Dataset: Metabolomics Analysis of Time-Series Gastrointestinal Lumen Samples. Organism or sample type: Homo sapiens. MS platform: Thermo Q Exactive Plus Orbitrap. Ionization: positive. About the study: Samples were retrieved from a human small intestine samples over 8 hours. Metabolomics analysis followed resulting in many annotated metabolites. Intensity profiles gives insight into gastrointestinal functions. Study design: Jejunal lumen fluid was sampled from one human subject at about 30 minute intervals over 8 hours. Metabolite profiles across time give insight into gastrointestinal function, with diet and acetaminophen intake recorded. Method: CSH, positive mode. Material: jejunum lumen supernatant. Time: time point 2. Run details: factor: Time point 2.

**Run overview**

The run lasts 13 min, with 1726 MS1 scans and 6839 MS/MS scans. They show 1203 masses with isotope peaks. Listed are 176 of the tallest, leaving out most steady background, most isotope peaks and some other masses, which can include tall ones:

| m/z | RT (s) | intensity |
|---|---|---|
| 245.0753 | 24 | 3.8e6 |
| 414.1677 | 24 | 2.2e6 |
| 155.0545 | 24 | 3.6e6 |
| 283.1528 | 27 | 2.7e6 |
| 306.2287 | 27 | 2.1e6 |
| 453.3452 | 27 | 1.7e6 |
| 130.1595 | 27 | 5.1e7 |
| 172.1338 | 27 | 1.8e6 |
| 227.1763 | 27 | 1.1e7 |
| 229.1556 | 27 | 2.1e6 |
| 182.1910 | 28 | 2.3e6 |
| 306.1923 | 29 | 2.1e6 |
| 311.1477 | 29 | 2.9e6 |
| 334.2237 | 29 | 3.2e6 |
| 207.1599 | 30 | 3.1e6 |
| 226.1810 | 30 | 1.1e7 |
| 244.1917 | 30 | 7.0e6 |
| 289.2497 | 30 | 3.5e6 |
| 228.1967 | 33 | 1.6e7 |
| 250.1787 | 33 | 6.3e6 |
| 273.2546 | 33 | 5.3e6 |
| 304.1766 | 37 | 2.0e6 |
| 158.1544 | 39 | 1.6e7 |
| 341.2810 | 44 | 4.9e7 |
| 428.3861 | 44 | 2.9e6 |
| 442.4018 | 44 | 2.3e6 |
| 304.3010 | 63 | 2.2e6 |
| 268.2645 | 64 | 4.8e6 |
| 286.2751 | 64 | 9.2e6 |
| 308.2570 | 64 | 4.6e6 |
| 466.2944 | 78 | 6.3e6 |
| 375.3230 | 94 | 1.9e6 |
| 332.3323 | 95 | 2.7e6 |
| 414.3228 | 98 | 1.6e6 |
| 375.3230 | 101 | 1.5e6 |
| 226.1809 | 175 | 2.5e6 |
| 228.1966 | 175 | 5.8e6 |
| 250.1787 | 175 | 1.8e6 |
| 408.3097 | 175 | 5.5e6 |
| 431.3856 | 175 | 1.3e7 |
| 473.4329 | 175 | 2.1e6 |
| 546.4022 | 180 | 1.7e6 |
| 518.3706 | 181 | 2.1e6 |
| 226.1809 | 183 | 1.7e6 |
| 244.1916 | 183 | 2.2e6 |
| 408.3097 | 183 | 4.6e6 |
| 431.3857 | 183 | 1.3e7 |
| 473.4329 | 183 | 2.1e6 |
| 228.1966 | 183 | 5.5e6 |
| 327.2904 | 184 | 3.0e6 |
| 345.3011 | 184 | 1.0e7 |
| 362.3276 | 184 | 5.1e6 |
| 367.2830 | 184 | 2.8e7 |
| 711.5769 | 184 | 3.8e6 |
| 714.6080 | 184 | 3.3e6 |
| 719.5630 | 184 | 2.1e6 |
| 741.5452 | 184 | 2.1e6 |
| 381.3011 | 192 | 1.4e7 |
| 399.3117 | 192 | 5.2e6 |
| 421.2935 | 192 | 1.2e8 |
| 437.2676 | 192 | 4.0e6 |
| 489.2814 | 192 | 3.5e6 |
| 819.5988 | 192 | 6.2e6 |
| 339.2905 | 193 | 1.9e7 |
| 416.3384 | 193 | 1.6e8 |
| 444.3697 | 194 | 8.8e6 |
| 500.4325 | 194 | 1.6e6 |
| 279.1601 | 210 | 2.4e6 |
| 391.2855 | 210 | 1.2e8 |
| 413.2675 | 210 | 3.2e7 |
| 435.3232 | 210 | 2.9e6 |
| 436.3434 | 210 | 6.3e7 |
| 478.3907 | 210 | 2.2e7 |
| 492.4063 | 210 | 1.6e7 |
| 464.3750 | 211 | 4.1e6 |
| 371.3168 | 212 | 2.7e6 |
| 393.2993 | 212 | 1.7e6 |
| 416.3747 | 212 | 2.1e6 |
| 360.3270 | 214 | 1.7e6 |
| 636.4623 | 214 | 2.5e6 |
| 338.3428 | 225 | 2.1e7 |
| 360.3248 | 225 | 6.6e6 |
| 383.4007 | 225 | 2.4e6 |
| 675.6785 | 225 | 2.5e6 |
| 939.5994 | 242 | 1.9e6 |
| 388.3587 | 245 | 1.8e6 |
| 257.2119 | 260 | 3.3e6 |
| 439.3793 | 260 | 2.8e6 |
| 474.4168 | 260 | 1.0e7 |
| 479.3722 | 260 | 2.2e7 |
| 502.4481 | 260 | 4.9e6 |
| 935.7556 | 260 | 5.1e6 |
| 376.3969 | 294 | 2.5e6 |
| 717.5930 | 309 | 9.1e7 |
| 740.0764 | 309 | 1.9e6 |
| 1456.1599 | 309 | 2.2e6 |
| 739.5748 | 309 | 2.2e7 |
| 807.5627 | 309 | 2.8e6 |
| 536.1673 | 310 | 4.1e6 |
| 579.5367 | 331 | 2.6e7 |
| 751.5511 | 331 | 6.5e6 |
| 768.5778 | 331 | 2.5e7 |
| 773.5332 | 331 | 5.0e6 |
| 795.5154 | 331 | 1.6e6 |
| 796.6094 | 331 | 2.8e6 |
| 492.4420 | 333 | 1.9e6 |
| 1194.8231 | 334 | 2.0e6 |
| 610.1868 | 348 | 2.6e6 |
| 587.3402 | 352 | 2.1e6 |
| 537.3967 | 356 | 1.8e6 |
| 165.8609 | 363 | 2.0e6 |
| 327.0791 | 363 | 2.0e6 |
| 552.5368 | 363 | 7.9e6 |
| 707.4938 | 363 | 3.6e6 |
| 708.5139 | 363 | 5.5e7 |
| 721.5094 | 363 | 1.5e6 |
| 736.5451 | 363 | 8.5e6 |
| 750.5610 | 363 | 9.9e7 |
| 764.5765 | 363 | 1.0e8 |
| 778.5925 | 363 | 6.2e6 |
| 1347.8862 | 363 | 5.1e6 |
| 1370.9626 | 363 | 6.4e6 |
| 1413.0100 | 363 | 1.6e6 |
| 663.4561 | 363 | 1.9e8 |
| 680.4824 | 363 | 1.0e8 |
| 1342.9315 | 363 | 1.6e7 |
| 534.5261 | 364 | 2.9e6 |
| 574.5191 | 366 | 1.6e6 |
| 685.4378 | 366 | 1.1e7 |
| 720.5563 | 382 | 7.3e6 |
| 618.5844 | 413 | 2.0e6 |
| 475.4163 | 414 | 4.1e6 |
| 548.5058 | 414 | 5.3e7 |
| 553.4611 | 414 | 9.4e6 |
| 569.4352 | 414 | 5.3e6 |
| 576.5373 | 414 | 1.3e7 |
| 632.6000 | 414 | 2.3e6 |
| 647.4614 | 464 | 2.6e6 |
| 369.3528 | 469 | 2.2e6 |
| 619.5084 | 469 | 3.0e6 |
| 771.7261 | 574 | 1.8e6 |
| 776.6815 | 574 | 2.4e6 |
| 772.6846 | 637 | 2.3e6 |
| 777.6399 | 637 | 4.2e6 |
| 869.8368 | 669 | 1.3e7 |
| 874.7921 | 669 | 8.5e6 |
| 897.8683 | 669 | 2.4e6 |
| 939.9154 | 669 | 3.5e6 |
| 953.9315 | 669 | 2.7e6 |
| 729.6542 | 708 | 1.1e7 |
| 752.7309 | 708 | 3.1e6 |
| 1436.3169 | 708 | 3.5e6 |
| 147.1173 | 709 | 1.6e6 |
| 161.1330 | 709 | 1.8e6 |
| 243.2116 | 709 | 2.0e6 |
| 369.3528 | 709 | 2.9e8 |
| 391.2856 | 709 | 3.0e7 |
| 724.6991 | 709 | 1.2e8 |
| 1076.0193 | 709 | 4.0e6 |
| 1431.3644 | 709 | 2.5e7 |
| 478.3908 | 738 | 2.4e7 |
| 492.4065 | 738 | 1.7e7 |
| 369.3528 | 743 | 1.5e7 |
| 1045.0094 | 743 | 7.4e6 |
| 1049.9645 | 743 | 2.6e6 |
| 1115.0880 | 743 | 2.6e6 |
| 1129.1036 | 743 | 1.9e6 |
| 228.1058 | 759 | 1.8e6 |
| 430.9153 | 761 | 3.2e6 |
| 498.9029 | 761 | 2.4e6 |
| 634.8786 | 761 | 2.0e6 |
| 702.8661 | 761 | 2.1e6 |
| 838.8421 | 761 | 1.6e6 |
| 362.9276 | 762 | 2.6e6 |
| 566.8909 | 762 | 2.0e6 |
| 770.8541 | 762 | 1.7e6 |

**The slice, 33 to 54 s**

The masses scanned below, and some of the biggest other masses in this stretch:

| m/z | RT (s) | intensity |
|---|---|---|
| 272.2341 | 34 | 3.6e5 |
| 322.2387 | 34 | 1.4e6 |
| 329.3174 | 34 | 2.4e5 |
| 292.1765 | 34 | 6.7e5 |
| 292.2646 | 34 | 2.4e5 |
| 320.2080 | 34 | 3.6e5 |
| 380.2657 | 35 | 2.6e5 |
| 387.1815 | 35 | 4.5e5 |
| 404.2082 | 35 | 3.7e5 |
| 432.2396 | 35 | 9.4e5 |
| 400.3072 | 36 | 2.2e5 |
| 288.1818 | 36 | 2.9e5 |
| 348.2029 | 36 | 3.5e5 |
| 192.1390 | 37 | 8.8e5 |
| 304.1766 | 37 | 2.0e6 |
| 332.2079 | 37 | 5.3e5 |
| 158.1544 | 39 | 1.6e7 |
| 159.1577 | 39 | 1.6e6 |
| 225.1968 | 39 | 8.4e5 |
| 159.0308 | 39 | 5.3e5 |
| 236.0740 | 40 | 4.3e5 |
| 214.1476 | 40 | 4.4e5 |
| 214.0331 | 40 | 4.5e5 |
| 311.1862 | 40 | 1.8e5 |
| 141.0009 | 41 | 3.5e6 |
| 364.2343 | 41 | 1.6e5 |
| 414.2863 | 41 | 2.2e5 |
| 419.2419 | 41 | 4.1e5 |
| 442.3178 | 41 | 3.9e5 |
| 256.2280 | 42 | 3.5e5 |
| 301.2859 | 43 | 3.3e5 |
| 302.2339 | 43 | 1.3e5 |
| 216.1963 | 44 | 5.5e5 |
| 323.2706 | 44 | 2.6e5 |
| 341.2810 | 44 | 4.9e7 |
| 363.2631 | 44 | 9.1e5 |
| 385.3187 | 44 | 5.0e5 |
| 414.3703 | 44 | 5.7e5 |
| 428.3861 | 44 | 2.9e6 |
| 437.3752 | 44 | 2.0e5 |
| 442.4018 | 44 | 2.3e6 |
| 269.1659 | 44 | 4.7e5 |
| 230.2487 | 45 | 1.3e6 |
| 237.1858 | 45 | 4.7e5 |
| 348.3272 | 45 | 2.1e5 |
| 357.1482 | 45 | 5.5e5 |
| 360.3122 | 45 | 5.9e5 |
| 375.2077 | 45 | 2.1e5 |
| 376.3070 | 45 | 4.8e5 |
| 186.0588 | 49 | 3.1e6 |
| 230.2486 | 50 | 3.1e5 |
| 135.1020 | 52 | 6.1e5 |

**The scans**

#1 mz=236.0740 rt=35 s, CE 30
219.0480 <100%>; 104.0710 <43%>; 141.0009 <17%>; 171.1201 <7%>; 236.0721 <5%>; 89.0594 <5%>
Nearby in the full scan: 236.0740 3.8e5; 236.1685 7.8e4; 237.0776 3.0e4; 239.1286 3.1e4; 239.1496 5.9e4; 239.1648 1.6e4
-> Ion formula probably C12H14NO2S+. Another ion of the same compound would help confirm this.
Peaks:
- 141.0009 C6H5O2S+ loss of C6H9N
- 219.0480 C12H11O2S+ loss of NH3
- 236.0721 precursor

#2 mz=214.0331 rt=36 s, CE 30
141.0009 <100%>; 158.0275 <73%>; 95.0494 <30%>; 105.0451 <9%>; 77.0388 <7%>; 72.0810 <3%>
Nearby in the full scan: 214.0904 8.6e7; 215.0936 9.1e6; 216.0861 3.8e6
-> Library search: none. No confident formula. The spectrum may be mixed.

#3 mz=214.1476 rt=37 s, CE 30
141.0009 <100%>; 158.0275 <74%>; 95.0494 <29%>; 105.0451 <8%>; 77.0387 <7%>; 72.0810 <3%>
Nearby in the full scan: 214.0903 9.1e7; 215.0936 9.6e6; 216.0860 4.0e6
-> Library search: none. No confident formula. The spectrum may be mixed.

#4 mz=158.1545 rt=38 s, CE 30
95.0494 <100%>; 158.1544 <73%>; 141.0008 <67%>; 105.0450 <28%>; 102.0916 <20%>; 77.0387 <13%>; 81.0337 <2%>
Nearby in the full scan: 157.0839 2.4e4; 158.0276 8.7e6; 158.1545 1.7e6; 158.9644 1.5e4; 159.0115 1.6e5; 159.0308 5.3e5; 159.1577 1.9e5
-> Ion formula probably C9H20NO+. This scan alone may not settle the call. Some main peaks are unassigned, so the spectrum may be mixed. The spectrum may be mixed.

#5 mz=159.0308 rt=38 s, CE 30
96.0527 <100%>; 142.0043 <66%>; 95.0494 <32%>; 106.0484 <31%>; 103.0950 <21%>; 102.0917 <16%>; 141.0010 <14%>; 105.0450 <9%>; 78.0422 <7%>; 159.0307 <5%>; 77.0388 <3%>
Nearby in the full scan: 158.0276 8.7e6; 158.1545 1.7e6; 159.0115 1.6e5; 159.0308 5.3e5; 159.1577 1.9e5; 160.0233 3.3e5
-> The ion is C6H8NO2S+. What was isolated is the M+1 isotope of that ion.

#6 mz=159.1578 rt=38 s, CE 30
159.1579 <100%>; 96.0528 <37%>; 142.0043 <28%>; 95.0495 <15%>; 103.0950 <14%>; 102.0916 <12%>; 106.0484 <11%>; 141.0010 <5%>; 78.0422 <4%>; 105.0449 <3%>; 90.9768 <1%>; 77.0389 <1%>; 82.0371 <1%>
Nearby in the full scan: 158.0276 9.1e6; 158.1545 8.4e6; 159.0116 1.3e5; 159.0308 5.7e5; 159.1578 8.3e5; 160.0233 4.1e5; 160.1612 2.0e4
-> Ion formula probably C9H20NO+. What was isolated is the M+1 isotope of that ion.

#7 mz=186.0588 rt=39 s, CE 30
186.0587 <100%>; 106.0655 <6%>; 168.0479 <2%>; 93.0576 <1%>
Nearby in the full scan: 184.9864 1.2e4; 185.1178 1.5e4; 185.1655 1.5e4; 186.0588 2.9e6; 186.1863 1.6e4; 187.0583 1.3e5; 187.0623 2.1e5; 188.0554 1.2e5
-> Ion formula probably C8H12NO2S+. The call may need more than this one scan.
Peaks:
- 93.0576 C6H7N+•
- 106.0655 C7H8N+ loss of CH4O2S
- 168.0479 C8H10NOS+ loss of H2O
- 186.0587 precursor

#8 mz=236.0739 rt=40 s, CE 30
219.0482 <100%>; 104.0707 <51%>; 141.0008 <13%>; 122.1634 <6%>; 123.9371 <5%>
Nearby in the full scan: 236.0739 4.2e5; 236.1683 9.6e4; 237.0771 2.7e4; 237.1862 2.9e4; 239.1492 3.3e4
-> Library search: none. No confident formula. Precursor loses NH3 to 219.0482. Low-mass fragments fit 104.0707 C4H10NO2+.

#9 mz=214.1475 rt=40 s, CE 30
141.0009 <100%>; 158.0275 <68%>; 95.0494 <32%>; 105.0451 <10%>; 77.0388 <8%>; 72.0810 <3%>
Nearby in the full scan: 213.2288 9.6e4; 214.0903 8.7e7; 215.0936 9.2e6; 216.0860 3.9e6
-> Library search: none. No confident formula.

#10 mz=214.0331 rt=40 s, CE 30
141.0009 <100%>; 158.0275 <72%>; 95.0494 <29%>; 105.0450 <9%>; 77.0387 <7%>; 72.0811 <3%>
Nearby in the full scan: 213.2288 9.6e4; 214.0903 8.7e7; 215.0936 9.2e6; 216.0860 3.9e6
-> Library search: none. No confident formula. The spectrum may be mixed.

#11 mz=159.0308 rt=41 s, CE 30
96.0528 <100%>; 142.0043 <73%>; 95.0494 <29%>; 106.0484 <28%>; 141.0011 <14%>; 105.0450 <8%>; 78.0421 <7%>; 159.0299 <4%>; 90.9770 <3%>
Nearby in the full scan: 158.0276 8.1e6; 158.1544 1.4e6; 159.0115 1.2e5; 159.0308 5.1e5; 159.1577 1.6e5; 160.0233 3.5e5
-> The ion is C6H8NO2S+. What was isolated is the M+1 isotope of that ion.

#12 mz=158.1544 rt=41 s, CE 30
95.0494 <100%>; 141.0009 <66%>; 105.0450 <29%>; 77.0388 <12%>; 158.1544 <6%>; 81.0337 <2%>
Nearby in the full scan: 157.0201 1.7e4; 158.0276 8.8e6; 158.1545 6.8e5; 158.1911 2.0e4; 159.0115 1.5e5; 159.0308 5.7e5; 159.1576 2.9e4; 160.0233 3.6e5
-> Ion formula probably C9H20NO+. This scan alone may not settle the call. Some main peaks are unassigned, so the spectrum may be mixed. The spectrum may be mixed.

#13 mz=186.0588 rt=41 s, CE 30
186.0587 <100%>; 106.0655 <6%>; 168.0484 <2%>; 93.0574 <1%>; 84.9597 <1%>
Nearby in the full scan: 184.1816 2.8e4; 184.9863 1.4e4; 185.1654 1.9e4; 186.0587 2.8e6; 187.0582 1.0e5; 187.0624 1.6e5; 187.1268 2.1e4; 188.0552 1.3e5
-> Ion formula probably C8H12NO2S+. The call may need more than this one scan.
Peaks:
- 93.0574 C6H7N+•
- 106.0655 C7H8N+ loss of CH4O2S
- 168.0484 C8H10NOS+ loss of H2O
- 186.0587 precursor

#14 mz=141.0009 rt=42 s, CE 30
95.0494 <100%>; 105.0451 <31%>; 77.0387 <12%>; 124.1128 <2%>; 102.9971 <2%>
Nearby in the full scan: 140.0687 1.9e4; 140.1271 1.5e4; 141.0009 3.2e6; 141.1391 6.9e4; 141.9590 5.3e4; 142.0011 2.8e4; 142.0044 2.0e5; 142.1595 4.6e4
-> The ion is C6H5O2S+. Some main peaks are unassigned, so the spectrum may be mixed.

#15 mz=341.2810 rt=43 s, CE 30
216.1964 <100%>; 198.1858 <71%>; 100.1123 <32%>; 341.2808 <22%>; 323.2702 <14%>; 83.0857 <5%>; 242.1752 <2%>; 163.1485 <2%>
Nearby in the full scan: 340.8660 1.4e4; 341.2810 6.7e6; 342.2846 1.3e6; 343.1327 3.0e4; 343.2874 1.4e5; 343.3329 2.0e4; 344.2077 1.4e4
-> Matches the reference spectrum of CUDA (internal standard). Formula C19H36N2O3, ion [M+H]+, structure O=C(O)CCCCCCCCCCCN=C(O)NC1CCCCC1. Chain isomers are possible.
Peaks:
- 83.0857 C6H11+
- 100.1123 C6H14N+
- 163.1485 C12H19+
- 198.1858 C12H24NO+
- 216.1964 C12H26NO2+
- 242.1752 C13H24NO3+ loss of C6H13N
- 323.2702 C19H35N2O2+ loss of H2O
- 341.2808 precursor

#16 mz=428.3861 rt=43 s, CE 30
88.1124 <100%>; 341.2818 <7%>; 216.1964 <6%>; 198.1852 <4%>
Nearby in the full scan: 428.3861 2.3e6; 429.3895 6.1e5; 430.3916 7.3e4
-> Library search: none. Tentative formulas, best first: C24H50N3O3+ 0.88. The first would be C24H49N3O3 as [M+H]+. Under C24H50N3O3+: assigned product ions: 341.2818 C19H37N2O3+, 216.1964 C12H26NO2+, 88.1124 C5H14N+.

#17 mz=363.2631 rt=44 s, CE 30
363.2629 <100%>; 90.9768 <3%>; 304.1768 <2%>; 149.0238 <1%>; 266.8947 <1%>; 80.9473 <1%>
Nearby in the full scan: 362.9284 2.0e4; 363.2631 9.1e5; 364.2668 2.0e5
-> Elutes with scan 15, and together they fit one molecule, C19H36N2O3, as [M+H]+ there and [M+Na]+ here. So this ion is probably C19H36N2NaO3+.

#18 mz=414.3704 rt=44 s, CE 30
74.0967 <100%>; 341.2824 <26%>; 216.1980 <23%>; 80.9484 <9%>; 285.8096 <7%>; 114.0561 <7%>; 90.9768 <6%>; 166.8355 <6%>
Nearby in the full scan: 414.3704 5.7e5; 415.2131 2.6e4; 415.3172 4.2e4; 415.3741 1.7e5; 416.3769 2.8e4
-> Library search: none. Tentative formulas, best first: C23H48N3O3+ 0.10. Low-mass fragments fit 74.0967 C4H12N+.

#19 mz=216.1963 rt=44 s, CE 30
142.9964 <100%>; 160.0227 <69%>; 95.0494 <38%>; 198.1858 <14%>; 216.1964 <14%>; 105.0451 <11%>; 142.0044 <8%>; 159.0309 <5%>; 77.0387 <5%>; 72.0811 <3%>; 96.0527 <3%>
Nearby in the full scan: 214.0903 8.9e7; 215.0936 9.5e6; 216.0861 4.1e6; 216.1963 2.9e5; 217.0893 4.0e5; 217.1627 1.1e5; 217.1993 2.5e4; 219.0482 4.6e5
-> Comes out with scan 15, which has this ion among its fragments, so it may be a piece formed before the scan. Going by this scan only: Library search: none. No confident formula. The spectrum may be mixed.

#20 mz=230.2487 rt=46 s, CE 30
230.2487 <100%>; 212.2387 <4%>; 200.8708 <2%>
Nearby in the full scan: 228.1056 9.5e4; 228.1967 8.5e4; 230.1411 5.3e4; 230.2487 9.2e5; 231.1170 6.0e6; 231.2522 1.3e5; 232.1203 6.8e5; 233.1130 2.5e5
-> The ion is C14H32NO+. This scan alone may not settle the call.
Candidates for C14H31NO [M+H]+, with the chance of each:
- 12-(dimethylamino)dodecan-6-ol, CCCCCC(O)CCCCCCN(C)C, p=7%
- 6-(octylamino)hexan-2-ol, CCCCCCCCNCCCCC(C)O, p=5%
- other, p=88%
Peaks:
- 212.2387 C14H30N+ loss of H2O
- 230.2487 precursor

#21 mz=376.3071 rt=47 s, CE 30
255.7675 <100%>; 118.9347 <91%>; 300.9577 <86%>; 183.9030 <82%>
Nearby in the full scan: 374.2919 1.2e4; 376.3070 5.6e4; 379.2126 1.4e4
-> Ion formula probably C20H42NO5+. Another ion of the same compound would help confirm this. Some main peaks are unassigned, so the spectrum may be mixed.

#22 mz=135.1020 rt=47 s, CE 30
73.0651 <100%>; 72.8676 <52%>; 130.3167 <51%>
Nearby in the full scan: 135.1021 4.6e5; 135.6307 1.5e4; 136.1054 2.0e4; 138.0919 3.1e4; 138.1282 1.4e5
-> The ion is C6H15O3+. This scan alone may not settle the call. Some main peaks are unassigned, so the spectrum may be mixed.

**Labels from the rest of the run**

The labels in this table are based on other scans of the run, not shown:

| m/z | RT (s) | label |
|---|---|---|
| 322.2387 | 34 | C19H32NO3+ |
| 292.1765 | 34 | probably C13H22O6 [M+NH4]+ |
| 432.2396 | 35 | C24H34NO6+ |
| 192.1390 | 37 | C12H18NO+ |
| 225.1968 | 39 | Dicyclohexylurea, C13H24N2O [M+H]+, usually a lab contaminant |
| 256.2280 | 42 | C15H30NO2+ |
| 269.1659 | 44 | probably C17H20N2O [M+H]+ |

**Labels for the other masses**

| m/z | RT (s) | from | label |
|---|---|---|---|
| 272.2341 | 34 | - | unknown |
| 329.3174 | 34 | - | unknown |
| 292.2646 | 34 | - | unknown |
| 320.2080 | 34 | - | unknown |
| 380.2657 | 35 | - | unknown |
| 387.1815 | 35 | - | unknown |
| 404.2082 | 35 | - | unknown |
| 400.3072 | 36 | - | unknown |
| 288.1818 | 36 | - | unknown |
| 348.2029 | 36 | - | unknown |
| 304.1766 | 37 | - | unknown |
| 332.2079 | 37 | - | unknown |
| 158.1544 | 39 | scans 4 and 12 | tentatively C9H20NO+ (the spectrum may be mixed) |
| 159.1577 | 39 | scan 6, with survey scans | probably an isotope peak of 158.1544 |
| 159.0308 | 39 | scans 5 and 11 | perhaps an isotope peak of C6H8NO2S+ |
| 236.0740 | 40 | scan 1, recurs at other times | tentatively C12H14NO2S+ (perhaps background, or a peak's tail) |
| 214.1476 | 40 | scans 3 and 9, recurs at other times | unknown (perhaps background, or a peak's tail) |
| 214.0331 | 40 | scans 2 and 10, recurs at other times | unknown (perhaps background, or a peak's tail) |
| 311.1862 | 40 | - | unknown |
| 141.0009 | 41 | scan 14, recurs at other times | probably C6H5O2S+ (the spectrum may be mixed) (perhaps background, or a peak's tail) |
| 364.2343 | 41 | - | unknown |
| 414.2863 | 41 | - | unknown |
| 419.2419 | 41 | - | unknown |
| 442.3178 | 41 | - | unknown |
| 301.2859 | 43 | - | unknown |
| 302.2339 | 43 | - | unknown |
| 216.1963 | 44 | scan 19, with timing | probably an in-source fragment of the molecule that gives 341.2810 (putatively CUDA (internal standard) or an isomer), often an added standard |
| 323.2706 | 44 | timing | probably [M+H-H2O]+ of the molecule that gives 341.2810 (putatively CUDA (internal standard) or an isomer), often an added standard |
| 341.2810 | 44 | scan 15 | putatively CUDA (internal standard) or an isomer, C19H36N2O3 [M+H]+, often an added standard |
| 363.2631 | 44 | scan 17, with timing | probably [M+Na]+ of the molecule that gives 341.2810 (putatively CUDA (internal standard) or an isomer), often an added standard |
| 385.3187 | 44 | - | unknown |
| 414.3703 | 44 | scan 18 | unknown |
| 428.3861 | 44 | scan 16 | unknown |
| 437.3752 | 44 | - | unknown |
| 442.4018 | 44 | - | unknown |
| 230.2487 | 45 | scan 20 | probably C14H32NO+ |
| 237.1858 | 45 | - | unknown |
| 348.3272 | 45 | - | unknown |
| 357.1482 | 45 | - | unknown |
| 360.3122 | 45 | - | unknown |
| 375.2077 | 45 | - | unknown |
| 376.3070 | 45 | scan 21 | tentatively C20H42NO5+ (the spectrum may be mixed) |
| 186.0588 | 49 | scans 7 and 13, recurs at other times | tentatively C8H12NO2S+ (perhaps background, or a peak's tail) |
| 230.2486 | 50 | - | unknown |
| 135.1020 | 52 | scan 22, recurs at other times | probably C6H15O3+ (the spectrum may be mixed) (perhaps background, or a peak's tail) |

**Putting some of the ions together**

- At 44 s, 4 masses probably come from one molecule, putatively CUDA (internal standard) or an isomer (C19H36N2O3), often an added standard: 341.2810 [M+H]+, 363.2631 [M+Na]+, 323.2706 [M+H-H2O]+ and 216.1963 fragment.